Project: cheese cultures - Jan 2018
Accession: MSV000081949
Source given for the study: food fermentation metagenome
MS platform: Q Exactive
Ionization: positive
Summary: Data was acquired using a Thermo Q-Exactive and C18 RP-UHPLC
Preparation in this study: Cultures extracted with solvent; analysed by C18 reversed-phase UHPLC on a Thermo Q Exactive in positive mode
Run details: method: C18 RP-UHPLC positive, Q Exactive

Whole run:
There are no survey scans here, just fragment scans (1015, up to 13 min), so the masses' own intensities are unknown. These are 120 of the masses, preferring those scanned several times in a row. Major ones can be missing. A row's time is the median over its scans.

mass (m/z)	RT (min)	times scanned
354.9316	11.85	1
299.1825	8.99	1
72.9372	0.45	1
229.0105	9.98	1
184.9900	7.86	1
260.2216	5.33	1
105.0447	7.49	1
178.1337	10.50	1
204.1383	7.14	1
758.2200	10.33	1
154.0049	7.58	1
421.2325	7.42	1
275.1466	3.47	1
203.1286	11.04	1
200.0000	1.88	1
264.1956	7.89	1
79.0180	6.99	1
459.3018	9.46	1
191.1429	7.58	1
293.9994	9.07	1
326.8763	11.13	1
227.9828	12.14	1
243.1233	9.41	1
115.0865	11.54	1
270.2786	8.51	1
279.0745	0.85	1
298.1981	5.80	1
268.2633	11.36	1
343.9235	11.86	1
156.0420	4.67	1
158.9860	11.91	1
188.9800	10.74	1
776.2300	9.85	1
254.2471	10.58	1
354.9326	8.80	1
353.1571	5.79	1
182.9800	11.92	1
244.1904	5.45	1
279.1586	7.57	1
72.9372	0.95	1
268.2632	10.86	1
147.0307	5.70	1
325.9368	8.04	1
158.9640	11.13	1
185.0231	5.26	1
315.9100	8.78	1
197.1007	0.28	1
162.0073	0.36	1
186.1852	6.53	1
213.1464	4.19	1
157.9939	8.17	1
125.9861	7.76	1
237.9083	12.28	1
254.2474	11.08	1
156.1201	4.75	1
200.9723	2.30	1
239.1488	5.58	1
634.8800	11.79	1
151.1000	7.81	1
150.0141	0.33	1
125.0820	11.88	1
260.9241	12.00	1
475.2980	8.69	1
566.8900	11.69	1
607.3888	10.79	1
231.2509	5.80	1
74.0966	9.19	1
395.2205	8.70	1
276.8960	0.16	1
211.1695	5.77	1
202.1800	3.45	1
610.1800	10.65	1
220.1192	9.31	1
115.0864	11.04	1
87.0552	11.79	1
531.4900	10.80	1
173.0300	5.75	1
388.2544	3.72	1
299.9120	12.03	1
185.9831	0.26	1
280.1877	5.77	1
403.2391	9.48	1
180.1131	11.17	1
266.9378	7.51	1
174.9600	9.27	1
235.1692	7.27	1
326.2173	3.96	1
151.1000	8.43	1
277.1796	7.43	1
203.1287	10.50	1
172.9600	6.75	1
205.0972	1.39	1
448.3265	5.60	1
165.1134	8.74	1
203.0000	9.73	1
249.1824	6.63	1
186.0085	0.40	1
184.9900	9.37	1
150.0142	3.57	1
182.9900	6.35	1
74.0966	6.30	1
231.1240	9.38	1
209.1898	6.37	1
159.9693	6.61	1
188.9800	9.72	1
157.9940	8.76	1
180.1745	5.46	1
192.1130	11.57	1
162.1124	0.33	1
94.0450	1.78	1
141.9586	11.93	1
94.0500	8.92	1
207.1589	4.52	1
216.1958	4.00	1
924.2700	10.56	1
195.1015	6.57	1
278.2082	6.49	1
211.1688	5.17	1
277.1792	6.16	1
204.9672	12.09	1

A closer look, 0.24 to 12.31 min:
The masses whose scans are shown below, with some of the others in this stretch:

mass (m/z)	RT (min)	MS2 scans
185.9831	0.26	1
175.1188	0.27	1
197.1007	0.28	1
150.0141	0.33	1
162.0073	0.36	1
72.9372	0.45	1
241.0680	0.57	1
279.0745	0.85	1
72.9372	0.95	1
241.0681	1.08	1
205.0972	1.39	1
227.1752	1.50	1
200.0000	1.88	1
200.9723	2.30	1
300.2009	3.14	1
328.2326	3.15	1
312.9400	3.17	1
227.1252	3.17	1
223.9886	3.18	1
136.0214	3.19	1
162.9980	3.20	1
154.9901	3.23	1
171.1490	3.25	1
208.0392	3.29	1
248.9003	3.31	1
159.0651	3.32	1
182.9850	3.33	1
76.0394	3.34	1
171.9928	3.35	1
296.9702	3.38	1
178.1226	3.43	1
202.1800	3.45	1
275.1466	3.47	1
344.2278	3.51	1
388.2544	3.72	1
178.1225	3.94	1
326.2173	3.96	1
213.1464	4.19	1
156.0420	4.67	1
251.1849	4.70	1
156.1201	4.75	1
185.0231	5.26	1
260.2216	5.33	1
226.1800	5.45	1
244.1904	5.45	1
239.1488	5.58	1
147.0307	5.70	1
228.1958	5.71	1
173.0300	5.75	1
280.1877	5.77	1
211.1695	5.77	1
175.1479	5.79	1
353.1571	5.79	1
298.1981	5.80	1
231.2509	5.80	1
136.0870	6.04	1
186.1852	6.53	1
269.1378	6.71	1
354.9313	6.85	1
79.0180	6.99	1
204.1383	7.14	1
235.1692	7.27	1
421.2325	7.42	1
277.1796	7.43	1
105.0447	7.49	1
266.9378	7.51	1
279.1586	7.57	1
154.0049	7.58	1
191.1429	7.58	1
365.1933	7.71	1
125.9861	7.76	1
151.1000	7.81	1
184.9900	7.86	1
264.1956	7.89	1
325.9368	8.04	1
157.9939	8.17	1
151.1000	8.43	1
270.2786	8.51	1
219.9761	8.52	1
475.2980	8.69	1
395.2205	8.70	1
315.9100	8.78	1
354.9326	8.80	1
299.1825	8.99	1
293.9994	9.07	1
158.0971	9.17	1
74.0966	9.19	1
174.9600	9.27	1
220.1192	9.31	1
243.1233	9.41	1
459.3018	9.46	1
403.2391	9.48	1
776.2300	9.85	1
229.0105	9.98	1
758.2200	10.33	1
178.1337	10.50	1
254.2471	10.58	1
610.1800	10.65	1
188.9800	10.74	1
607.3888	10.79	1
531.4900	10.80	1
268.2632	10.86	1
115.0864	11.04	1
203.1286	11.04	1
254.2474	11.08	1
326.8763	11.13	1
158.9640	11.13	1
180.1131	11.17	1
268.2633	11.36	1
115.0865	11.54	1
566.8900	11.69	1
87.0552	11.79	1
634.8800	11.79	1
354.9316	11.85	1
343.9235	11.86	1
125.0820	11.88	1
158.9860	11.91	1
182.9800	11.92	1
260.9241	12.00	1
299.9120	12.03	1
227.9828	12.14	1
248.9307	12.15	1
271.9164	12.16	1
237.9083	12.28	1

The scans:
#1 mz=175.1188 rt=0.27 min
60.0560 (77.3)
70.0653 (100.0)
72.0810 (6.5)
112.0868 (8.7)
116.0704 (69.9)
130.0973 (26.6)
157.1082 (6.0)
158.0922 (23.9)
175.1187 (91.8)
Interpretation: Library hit: Arginine; C6H14N4O2; [M+H]+; N=C(N)NCCCC(N)C(=O)O. Belongs to Organic acids and derivatives / Carboxylic acids and derivatives.

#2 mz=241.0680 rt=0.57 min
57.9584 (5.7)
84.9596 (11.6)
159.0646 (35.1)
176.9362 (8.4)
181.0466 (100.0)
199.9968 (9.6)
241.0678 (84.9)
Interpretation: Fragment formulas: 181.0466 C7H10NaO4+, 159.0646 C7H11O4+. [M+Na]+ of C9H14O6: triacetin, CC(=O)OCC(COC(C)=O)OC(C)=O, or an isomer much like it.
Chance of each structure for C9H14O6 [M+Na]+: triacetin, CC(=O)OCC(COC(C)=O)OC(C)=O: 0.45; other: 0.55

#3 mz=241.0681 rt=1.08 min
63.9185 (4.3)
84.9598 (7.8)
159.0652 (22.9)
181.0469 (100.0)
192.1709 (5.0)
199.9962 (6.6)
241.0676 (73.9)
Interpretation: Fragment formulas: 181.0469 C7H10NaO4+, 159.0652 C7H11O4+. [M+Na]+ of C9H14O6: triacetin, CC(=O)OCC(COC(C)=O)OC(C)=O, or an isomer much like it.
Chance of each structure for C9H14O6 [M+Na]+: triacetin, CC(=O)OCC(COC(C)=O)OC(C)=O: 0.45; other: 0.55

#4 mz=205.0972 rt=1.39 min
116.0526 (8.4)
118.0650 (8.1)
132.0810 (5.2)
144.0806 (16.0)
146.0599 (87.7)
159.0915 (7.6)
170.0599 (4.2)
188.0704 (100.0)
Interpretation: Assigned ions: 188.0704 C11H10NO2+, 146.0599 C9H8NO+. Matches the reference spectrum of Tryptophan. Formula C11H12N2O2, ion [M+H]+, structure NC(Cc1c[nH]c2ccccc12)C(=O)O. The spectrum does not separate it from O=C(O)CNCc1c[nH]c2ccccc12. Compound class: Organoheterocyclic compounds > Indoles and derivatives.

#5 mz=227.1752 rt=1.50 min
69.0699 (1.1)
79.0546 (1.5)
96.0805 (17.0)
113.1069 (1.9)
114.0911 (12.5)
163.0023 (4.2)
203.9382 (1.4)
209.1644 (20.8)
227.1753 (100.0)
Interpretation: Assigned product ions: 209.1644 C12H21N2O+, 114.0911 C6H12NO+, 96.0805 C6H10N+. Composition C12H23N2O2+; not identified further.

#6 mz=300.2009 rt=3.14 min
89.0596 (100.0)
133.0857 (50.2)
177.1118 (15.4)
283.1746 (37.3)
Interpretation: Peaks explained: 283.1746 C12H27O7+, 133.0857 C6H13O3+, 89.0596 C4H9O2+. C12H26O7, seen as [M+NH4]+; assigned to Hexaethylene glycol, OCCOCCOCCOCCOCCOCCO. Class: Organooxygen compounds.
Chance of each structure for C12H26O7 [M+NH4]+: Hexaethylene glycol, OCCOCCOCCOCCOCCOCCO: 0.95; other: 0.05

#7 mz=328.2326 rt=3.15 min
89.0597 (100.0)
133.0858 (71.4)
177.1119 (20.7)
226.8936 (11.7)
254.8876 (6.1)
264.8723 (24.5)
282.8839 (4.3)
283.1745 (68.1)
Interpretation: Mass differences fit C2H7N to 283.1745. Assigned product ions: 283.1745 C12H27O7+, 177.1119 C8H17O4+, 133.0858 C6H13O3+, 89.0597 C4H9O2+. Tentative composition C14H34NO7+. Class: Organooxygen compounds.
Chance of each structure for C14H30O7 [M+NH4]+: CCOCCOCCOCCOCCOCCOCCO: 0.28; CCC(O)COCCOCCOCCOCCOCCO: 0.07; other: 0.65

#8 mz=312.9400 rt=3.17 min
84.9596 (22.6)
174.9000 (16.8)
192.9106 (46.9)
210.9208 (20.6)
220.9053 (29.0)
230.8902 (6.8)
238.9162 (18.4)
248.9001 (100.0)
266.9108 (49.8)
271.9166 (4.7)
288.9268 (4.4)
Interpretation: Reads as inorganic or metal-containing ion.

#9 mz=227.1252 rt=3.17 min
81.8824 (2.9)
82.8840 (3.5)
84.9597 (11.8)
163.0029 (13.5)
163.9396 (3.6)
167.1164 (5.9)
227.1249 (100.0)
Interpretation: Reads as inorganic or metal-containing ion. A better scan would help confirm this.

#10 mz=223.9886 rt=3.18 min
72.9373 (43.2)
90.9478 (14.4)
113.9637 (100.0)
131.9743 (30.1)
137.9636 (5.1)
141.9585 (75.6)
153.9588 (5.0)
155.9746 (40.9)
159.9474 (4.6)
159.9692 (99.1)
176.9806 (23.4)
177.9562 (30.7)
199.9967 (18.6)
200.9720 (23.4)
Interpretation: Reads as inorganic or metal-containing ion.

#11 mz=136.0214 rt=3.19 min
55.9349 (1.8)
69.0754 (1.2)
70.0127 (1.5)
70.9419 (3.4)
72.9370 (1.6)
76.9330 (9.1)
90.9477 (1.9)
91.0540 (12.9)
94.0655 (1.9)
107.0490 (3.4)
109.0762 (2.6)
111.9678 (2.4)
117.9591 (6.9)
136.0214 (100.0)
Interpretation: Reads as inorganic or metal-containing ion. A better scan would help confirm this.

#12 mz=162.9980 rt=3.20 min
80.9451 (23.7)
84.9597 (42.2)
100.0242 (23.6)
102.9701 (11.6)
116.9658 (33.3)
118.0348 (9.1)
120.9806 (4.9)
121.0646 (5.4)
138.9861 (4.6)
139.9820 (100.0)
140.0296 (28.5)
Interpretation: Reads as inorganic or metal-containing ion.

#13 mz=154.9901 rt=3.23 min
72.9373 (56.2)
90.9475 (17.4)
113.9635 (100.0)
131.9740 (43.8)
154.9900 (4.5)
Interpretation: Reads as inorganic or metal-containing ion.

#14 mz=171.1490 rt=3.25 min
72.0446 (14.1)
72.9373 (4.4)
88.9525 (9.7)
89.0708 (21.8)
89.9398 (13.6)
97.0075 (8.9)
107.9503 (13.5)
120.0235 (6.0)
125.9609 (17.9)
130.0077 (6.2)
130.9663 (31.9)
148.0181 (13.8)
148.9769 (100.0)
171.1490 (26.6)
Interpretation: Fragment formulas: 89.0708 C3H9N2O+, 72.0446 C3H6NO+. Tentative composition C9H19N2O+. Some main peaks are unassigned, so the spectrum may be mixed.

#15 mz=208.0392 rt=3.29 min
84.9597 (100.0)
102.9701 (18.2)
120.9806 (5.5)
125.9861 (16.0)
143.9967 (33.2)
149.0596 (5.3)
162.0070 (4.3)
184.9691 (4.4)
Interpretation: Likely calcium adduct ion: CaC7H10N3O2+.

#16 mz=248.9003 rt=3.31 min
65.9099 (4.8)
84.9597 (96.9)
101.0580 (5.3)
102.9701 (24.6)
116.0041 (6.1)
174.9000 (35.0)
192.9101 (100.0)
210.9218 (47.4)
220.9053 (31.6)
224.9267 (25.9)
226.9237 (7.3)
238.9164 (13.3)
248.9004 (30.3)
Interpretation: Reads as inorganic or metal-containing ion.

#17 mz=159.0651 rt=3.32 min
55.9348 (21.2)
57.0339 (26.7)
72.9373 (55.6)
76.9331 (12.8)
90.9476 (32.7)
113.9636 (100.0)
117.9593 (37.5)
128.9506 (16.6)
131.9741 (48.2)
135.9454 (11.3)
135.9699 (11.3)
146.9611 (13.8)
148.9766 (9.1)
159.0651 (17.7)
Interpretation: Tentative composition C7H11O4+. This spectrum alone may not be enough to confirm it. Some main peaks are unassigned, so the spectrum may be mixed.

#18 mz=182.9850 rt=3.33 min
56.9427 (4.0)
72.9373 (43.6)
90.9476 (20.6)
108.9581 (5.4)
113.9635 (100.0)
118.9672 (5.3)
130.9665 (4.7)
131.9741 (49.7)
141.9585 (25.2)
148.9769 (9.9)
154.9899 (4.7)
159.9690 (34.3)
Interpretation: Reads as inorganic or metal-containing ion.

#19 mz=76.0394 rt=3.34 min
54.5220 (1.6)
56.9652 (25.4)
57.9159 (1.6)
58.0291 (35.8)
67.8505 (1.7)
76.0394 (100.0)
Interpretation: Mass differences fit H2O to 58.0291. Tentatively Glycine, NCC(=O)O (C2H5NO2, [M+H]+). Class: Carboxylic acids and derivatives.
Chance of each structure for C2H5NO2 [M+H]+: Glycine, NCC(=O)O: 0.64; 2-hydroxyacetamide, NC(=O)CO: 0.08; Acetohydroxamic acid, CC(=O)NO: 0.04; other: 0.24

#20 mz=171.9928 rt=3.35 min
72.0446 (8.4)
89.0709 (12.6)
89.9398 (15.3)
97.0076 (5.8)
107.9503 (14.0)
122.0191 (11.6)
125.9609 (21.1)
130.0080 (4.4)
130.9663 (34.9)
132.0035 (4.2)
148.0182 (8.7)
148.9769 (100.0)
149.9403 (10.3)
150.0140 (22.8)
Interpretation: Reads as inorganic or metal-containing ion.

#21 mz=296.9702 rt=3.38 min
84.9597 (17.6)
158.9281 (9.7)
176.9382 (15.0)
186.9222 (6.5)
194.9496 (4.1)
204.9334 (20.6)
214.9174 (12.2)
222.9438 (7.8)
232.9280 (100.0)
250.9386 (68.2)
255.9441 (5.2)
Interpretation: Reads as inorganic or metal-containing ion.

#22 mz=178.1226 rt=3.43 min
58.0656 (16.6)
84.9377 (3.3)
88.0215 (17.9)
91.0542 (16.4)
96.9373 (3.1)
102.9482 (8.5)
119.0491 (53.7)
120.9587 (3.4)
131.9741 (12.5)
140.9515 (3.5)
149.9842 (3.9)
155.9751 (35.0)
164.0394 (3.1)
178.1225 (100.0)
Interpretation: Peaks explained: 119.0491 C8H7O+, 91.0542 C7H7+, 58.0656 C3H8N+. Composition C11H16NO+; not identified further.
Chance of each structure for C11H16NO [M]+: trimethyl(phenacyl)azanium, C[N+](C)(C)CC(=O)c1ccccc1: 0.23; (3-formylphenyl)methyl-trimethylazanium, C[N+](C)(C)Cc1cccc(C=O)c1: 0.18; (2-formylphenyl)methyl-trimethylazanium, C[N+](C)(C)Cc1ccccc1C=O: 0.17; (4-formylphenyl)methyl-trimethylazanium, C[N+](C)(C)Cc1ccc(C=O)cc1: 0.04; other: 0.38

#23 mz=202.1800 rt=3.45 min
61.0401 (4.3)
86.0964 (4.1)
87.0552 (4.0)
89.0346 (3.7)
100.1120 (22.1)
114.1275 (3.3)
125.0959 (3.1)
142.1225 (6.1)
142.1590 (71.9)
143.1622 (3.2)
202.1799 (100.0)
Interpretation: Assigned product ions: 142.1590 C9H20N+, 100.1120 C6H14N+. C11H24NO2+; most likely C11H23NO2 as [M+H]+. No structure assigned.

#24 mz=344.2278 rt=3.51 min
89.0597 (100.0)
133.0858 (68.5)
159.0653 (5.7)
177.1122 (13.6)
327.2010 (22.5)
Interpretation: Peaks explained: 133.0858 C6H13O3+, 89.0597 C4H9O2+. C14H30O8, seen as [M+NH4]+; assigned to heptaethylene glycol, OCCOCCOCCOCCOCCOCCOCCO. Class: Organooxygen compounds.
Chance of each structure for C14H30O8 [M+NH4]+: heptaethylene glycol, OCCOCCOCCOCCOCCOCCOCCO: 0.95; other: 0.05

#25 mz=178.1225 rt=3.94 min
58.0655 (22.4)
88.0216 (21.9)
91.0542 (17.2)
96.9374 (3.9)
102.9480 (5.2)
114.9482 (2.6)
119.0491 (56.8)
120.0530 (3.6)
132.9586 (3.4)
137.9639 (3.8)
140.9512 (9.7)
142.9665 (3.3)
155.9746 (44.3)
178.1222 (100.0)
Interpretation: Peaks explained: 119.0491 C8H7O+, 91.0542 C7H7+, 58.0655 C3H8N+. Composition C11H16NO+; not identified further.
Chance of each structure for C11H16NO [M]+: trimethyl(phenacyl)azanium, C[N+](C)(C)CC(=O)c1ccccc1: 0.23; (3-formylphenyl)methyl-trimethylazanium, C[N+](C)(C)Cc1cccc(C=O)c1: 0.18; (2-formylphenyl)methyl-trimethylazanium, C[N+](C)(C)Cc1ccccc1C=O: 0.17; (4-formylphenyl)methyl-trimethylazanium, C[N+](C)(C)Cc1ccc(C=O)cc1: 0.04; other: 0.38

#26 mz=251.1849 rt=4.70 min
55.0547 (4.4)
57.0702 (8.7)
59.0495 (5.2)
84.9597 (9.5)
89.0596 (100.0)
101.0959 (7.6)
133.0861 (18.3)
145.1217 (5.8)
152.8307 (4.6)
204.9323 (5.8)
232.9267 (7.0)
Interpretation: Assigned ions: 133.0861 C6H13O3+, 89.0596 C4H9O2+, 57.0702 C4H9+. Tentative: Tetraethyleneglycol monobutyl ether (C12H26O5, [M+H]+), CCCCOCCOCCOCCOCCO, or a close isomer.

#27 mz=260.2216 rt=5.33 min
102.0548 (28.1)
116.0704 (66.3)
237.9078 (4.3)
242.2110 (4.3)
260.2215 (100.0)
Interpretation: Peaks explained: 242.2110 C14H28NO2+, 116.0704 C5H10NO2+, 102.0548 C4H8NO2+. C14H30NO3+; most likely C14H29NO3 as [M+H]+. No structure assigned.

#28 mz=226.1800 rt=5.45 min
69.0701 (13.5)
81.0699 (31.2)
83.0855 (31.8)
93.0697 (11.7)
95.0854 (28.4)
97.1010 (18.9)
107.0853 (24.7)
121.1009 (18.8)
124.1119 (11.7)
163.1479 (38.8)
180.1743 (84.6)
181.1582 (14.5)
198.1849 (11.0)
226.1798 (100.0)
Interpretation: Peaks explained: 180.1743 C12H22N+, 163.1479 C12H19+, 107.0853 C8H11+, 95.0854 C7H11+, 83.0855 C6H11+, 81.0699 C6H9+. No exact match. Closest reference: FA 13:1;O2 ([M+H-H2O]+ 227.1642), shifted by -0.9840 (+HN -O). Ion formula C13H24NO2+. Probably O replaced by NH (such as acid to amide); the site is not known. The scaffold is a hypothesis.

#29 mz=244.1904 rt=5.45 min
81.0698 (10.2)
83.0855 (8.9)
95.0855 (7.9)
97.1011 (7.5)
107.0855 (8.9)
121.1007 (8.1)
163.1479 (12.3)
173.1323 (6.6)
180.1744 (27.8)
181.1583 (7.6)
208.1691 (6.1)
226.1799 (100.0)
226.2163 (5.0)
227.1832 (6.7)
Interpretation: Peaks explained: 226.1799 C13H24NO2+, 180.1744 C12H22N+, 163.1479 C12H19+. C13H26NO3+; most likely C13H25NO3 as [M+H]+. No structure assigned. Class: Fatty Acyls.
Chance of each structure for C13H25NO3 [M+H]+: 13-amino-13-oxotridecanoic acid, NC(=O)CCCCCCCCCCCC(=O)O (in silico): 0.21; other: 0.79

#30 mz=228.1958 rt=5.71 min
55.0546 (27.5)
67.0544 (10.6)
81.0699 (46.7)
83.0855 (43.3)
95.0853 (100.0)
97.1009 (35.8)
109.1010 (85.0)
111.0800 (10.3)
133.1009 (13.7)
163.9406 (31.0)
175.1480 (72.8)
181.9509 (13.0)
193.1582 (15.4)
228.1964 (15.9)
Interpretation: Assigned product ions: 175.1480 C13H19+, 109.1010 C8H13+, 95.0853 C7H11+. Composition C13H26NO2+; not identified further.

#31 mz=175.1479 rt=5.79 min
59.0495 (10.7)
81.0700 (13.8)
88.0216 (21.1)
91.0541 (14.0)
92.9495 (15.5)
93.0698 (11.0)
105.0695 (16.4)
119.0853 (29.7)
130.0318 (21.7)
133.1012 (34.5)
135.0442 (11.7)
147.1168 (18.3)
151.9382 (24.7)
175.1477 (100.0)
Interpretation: Peaks explained: 147.1168 C11H15+, 133.1012 C10H13+, 119.0853 C9H11+, 105.0695 C8H9+. Composition C13H19+; not identified further.

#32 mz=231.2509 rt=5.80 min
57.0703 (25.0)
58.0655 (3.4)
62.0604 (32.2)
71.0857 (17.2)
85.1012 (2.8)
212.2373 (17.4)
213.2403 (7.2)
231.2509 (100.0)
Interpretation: No formula scored well. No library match.

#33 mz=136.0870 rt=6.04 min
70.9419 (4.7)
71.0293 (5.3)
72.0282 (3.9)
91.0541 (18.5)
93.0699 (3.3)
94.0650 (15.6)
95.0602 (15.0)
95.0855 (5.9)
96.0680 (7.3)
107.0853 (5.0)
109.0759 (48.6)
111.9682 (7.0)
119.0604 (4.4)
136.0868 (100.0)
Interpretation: Fragments: 109.0759 C6H9N2+, 95.0602 C5H7N2+, 94.0650 C6H8N+. Composition C7H10N3+; not identified further.

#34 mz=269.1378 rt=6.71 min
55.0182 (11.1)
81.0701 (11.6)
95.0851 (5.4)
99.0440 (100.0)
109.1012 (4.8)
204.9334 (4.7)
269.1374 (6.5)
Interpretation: Tentative composition C14H21O5+. This spectrum alone may not be enough to confirm it.

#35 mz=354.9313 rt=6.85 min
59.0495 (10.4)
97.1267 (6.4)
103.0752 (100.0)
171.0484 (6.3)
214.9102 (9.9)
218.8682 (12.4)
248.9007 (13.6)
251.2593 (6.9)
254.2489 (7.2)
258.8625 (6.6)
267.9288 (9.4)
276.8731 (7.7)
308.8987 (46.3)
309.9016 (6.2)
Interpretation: Reads as inorganic or metal-containing ion.

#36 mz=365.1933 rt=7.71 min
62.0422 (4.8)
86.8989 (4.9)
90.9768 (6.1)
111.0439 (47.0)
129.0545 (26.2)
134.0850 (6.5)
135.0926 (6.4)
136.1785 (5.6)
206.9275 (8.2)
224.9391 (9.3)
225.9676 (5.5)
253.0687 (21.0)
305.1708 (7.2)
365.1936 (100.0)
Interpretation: Assigned product ions: 129.0545 C6H9O3+, 111.0439 C6H7O2+. Tentative composition C18H30NaO6+.
Chance of each structure for C18H30O6 [M+Na]+: bis[2-(2-methylprop-1-enoxy)ethyl] hexanedioate, CC(C)=COCCOC(=O)CCCCC(=O)OCCOC=C(C)C: 0.08; bis(4-ethenoxybutyl) hexanedioate, C=COCCCCOC(=O)CCCCC(=O)OCCCCOC=C: 0.05; other: 0.87

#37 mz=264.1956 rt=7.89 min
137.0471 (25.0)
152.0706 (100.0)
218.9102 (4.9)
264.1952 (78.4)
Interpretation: Tentative composition C16H26NO2+.

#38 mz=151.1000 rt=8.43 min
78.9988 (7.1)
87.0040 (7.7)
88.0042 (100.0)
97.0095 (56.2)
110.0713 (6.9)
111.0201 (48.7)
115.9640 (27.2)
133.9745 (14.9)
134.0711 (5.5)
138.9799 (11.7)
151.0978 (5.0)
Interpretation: No formula scored well. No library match.

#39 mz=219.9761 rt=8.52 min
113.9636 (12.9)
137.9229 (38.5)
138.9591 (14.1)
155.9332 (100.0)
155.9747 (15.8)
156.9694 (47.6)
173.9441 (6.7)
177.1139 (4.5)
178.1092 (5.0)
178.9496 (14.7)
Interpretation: Reads as inorganic or metal-containing ion.

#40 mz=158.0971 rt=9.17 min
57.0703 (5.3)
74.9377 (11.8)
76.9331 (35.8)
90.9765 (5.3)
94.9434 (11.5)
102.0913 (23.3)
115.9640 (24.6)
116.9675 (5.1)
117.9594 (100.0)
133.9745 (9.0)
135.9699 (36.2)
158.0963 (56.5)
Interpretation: Reads as inorganic or metal-containing ion.

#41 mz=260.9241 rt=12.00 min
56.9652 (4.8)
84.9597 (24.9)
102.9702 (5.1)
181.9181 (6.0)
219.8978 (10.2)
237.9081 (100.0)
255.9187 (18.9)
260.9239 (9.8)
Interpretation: Reads as inorganic or metal-containing ion.

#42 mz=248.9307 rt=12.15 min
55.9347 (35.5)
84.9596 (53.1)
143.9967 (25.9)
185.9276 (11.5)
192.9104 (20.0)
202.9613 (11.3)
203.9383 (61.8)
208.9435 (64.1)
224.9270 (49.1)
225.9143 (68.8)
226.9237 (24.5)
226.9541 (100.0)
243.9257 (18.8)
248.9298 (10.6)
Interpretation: Reads as inorganic or metal-containing ion.

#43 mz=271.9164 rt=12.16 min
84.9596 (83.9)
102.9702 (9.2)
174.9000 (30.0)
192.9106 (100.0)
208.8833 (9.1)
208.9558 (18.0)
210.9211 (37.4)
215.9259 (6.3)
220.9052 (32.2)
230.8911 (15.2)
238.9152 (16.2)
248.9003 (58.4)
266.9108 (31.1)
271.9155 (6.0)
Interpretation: Reads as inorganic or metal-containing ion.

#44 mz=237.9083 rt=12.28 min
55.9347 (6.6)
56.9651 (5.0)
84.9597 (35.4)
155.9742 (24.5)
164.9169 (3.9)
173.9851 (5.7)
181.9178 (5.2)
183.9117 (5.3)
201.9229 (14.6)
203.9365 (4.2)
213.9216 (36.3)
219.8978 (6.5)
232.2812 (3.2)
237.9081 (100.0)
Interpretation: Reads as inorganic or metal-containing ion.

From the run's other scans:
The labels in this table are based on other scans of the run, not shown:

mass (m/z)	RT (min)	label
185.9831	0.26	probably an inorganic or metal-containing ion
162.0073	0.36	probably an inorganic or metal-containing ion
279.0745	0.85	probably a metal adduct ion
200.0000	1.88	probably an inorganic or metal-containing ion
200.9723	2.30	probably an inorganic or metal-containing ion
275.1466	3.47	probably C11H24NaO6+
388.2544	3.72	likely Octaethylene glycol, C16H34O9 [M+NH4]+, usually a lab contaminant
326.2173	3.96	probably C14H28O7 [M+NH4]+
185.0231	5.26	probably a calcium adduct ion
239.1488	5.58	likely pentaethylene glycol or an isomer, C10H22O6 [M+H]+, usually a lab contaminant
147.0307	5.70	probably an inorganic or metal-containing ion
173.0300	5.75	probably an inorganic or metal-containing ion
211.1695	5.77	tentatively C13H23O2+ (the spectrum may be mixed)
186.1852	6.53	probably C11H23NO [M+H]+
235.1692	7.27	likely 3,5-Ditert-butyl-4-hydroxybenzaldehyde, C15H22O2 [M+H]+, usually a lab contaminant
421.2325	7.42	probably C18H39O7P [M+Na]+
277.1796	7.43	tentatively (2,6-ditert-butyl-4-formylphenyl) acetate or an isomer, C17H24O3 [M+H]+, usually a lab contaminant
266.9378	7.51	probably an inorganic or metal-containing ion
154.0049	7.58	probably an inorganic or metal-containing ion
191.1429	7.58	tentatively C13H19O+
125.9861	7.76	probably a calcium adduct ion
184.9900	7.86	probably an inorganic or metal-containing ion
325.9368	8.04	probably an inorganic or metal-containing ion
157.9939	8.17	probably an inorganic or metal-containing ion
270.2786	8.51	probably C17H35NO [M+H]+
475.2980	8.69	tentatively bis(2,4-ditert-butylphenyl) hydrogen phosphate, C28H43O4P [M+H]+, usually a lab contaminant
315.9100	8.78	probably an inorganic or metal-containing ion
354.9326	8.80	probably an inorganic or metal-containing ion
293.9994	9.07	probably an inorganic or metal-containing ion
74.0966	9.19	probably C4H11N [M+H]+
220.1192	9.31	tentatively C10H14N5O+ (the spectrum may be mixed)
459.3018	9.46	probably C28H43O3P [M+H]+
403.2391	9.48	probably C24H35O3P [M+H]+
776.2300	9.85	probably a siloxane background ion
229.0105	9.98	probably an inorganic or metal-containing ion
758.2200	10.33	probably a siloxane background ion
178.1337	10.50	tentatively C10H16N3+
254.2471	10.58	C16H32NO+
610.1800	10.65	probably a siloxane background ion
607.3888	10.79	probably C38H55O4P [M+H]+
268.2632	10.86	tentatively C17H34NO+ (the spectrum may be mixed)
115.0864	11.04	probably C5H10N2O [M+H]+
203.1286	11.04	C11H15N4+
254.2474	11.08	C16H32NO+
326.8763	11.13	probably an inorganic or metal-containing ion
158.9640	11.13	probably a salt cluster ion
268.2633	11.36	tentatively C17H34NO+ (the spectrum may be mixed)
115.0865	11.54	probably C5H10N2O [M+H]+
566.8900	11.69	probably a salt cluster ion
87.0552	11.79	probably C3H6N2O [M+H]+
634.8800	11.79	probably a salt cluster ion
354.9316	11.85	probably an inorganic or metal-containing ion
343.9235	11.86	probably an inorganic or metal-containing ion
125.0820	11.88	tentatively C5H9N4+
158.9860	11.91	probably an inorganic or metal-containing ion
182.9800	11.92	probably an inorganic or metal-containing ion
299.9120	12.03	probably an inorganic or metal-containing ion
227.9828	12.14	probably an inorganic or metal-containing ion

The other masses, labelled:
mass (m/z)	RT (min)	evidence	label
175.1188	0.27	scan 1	putatively Arginine, C6H14N4O2 [M+H]+
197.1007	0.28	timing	probably [M+Na]+ of the molecule that gives 175.1188 (putatively Arginine)
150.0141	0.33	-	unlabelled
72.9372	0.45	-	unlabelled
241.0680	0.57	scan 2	triacetin or an isomer, C9H14O6 [M+Na]+
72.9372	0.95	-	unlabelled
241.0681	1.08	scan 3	triacetin or an isomer, C9H14O6 [M+Na]+
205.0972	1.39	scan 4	putatively Tryptophan or an isomer, C11H12N2O2 [M+H]+
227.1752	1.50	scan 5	C12H23N2O2+
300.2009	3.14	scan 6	Hexaethylene glycol, C12H26O7 [M+NH4]+, usually a lab contaminant
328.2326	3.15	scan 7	tentatively C14H34NO7+
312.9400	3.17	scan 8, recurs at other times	probably an inorganic or metal-containing ion (perhaps background, or a peak's tail)
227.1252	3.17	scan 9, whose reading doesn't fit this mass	unlabelled
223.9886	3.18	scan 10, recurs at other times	probably an inorganic or metal-containing ion (perhaps background, or a peak's tail)
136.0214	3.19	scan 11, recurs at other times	probably an inorganic or metal-containing ion (perhaps background, or a peak's tail)
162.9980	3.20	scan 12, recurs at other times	probably an inorganic or metal-containing ion (perhaps background, or a peak's tail)
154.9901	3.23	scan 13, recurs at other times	probably an inorganic or metal-containing ion (perhaps background, or a peak's tail)
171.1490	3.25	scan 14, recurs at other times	tentatively C9H19N2O+ (the spectrum may be mixed) (perhaps background, or a peak's tail)
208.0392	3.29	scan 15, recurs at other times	probably a calcium adduct ion (perhaps background, or a peak's tail)
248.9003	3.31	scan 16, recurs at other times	probably an inorganic or metal-containing ion (perhaps background, or a peak's tail)
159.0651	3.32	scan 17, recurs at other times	tentatively C7H11O4+ (the spectrum may be mixed) (perhaps background, or a peak's tail)
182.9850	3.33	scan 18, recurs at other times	probably an inorganic or metal-containing ion (perhaps background, or a peak's tail)
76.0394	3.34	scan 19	tentatively Glycine, C2H5NO2 [M+H]+
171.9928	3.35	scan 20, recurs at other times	probably an inorganic or metal-containing ion (perhaps background, or a peak's tail)
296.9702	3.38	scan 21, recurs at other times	probably an inorganic or metal-containing ion (perhaps background, or a peak's tail)
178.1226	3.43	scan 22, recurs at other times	C11H16NO+ (perhaps background, or a peak's tail)
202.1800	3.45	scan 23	probably C11H23NO2 [M+H]+
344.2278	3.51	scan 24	heptaethylene glycol, C14H30O8 [M+NH4]+, usually a lab contaminant
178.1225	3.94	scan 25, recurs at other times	C11H16NO+ (perhaps background, or a peak's tail)
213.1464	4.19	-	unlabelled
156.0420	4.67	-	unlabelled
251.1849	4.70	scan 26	tentatively Tetraethyleneglycol monobutyl ether or an isomer, C12H26O5 [M+H]+, usually a lab contaminant
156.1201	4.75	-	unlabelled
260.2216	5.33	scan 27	probably C14H29NO3 [M+H]+
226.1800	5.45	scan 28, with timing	probably [M+H-H2O]+ of the molecule that gives 244.1904 (C13H25NO3)
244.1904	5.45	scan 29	probably C13H25NO3 [M+H]+
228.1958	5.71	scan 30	C13H26NO2+
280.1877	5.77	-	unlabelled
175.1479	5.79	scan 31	C13H19+
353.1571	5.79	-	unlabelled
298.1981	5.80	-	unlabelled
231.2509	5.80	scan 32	unlabelled
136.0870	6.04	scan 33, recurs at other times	C7H10N3+ (perhaps background, or a peak's tail)
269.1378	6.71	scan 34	tentatively C14H21O5+
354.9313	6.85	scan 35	probably an inorganic or metal-containing ion
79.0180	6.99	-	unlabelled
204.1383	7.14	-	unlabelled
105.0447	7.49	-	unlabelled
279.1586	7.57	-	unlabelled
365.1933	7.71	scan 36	tentatively C18H30NaO6+
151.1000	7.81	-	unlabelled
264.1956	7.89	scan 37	tentatively C16H26NO2+
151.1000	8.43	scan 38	unlabelled
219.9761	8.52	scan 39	probably an inorganic or metal-containing ion
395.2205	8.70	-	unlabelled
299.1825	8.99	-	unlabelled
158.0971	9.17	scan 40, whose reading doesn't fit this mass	unlabelled
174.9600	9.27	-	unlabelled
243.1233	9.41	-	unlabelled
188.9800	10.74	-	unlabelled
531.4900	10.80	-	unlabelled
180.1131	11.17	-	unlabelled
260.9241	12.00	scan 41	probably an inorganic or metal-containing ion
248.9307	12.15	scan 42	probably an inorganic or metal-containing ion
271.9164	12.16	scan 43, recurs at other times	probably an inorganic or metal-containing ion (perhaps background, or a peak's tail)
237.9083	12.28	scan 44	probably an inorganic or metal-containing ion

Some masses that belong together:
- At 0.27 min, 2 masses probably come from one molecule, putatively Arginine (C6H14N4O2): 175.1188 [M+H]+ and 197.1007 [M+Na]+.
- At 5.45 min, 2 masses probably come from one molecule, C13H25NO3: 244.1904 [M+H]+ and 226.1800 [M+H-H2O]+.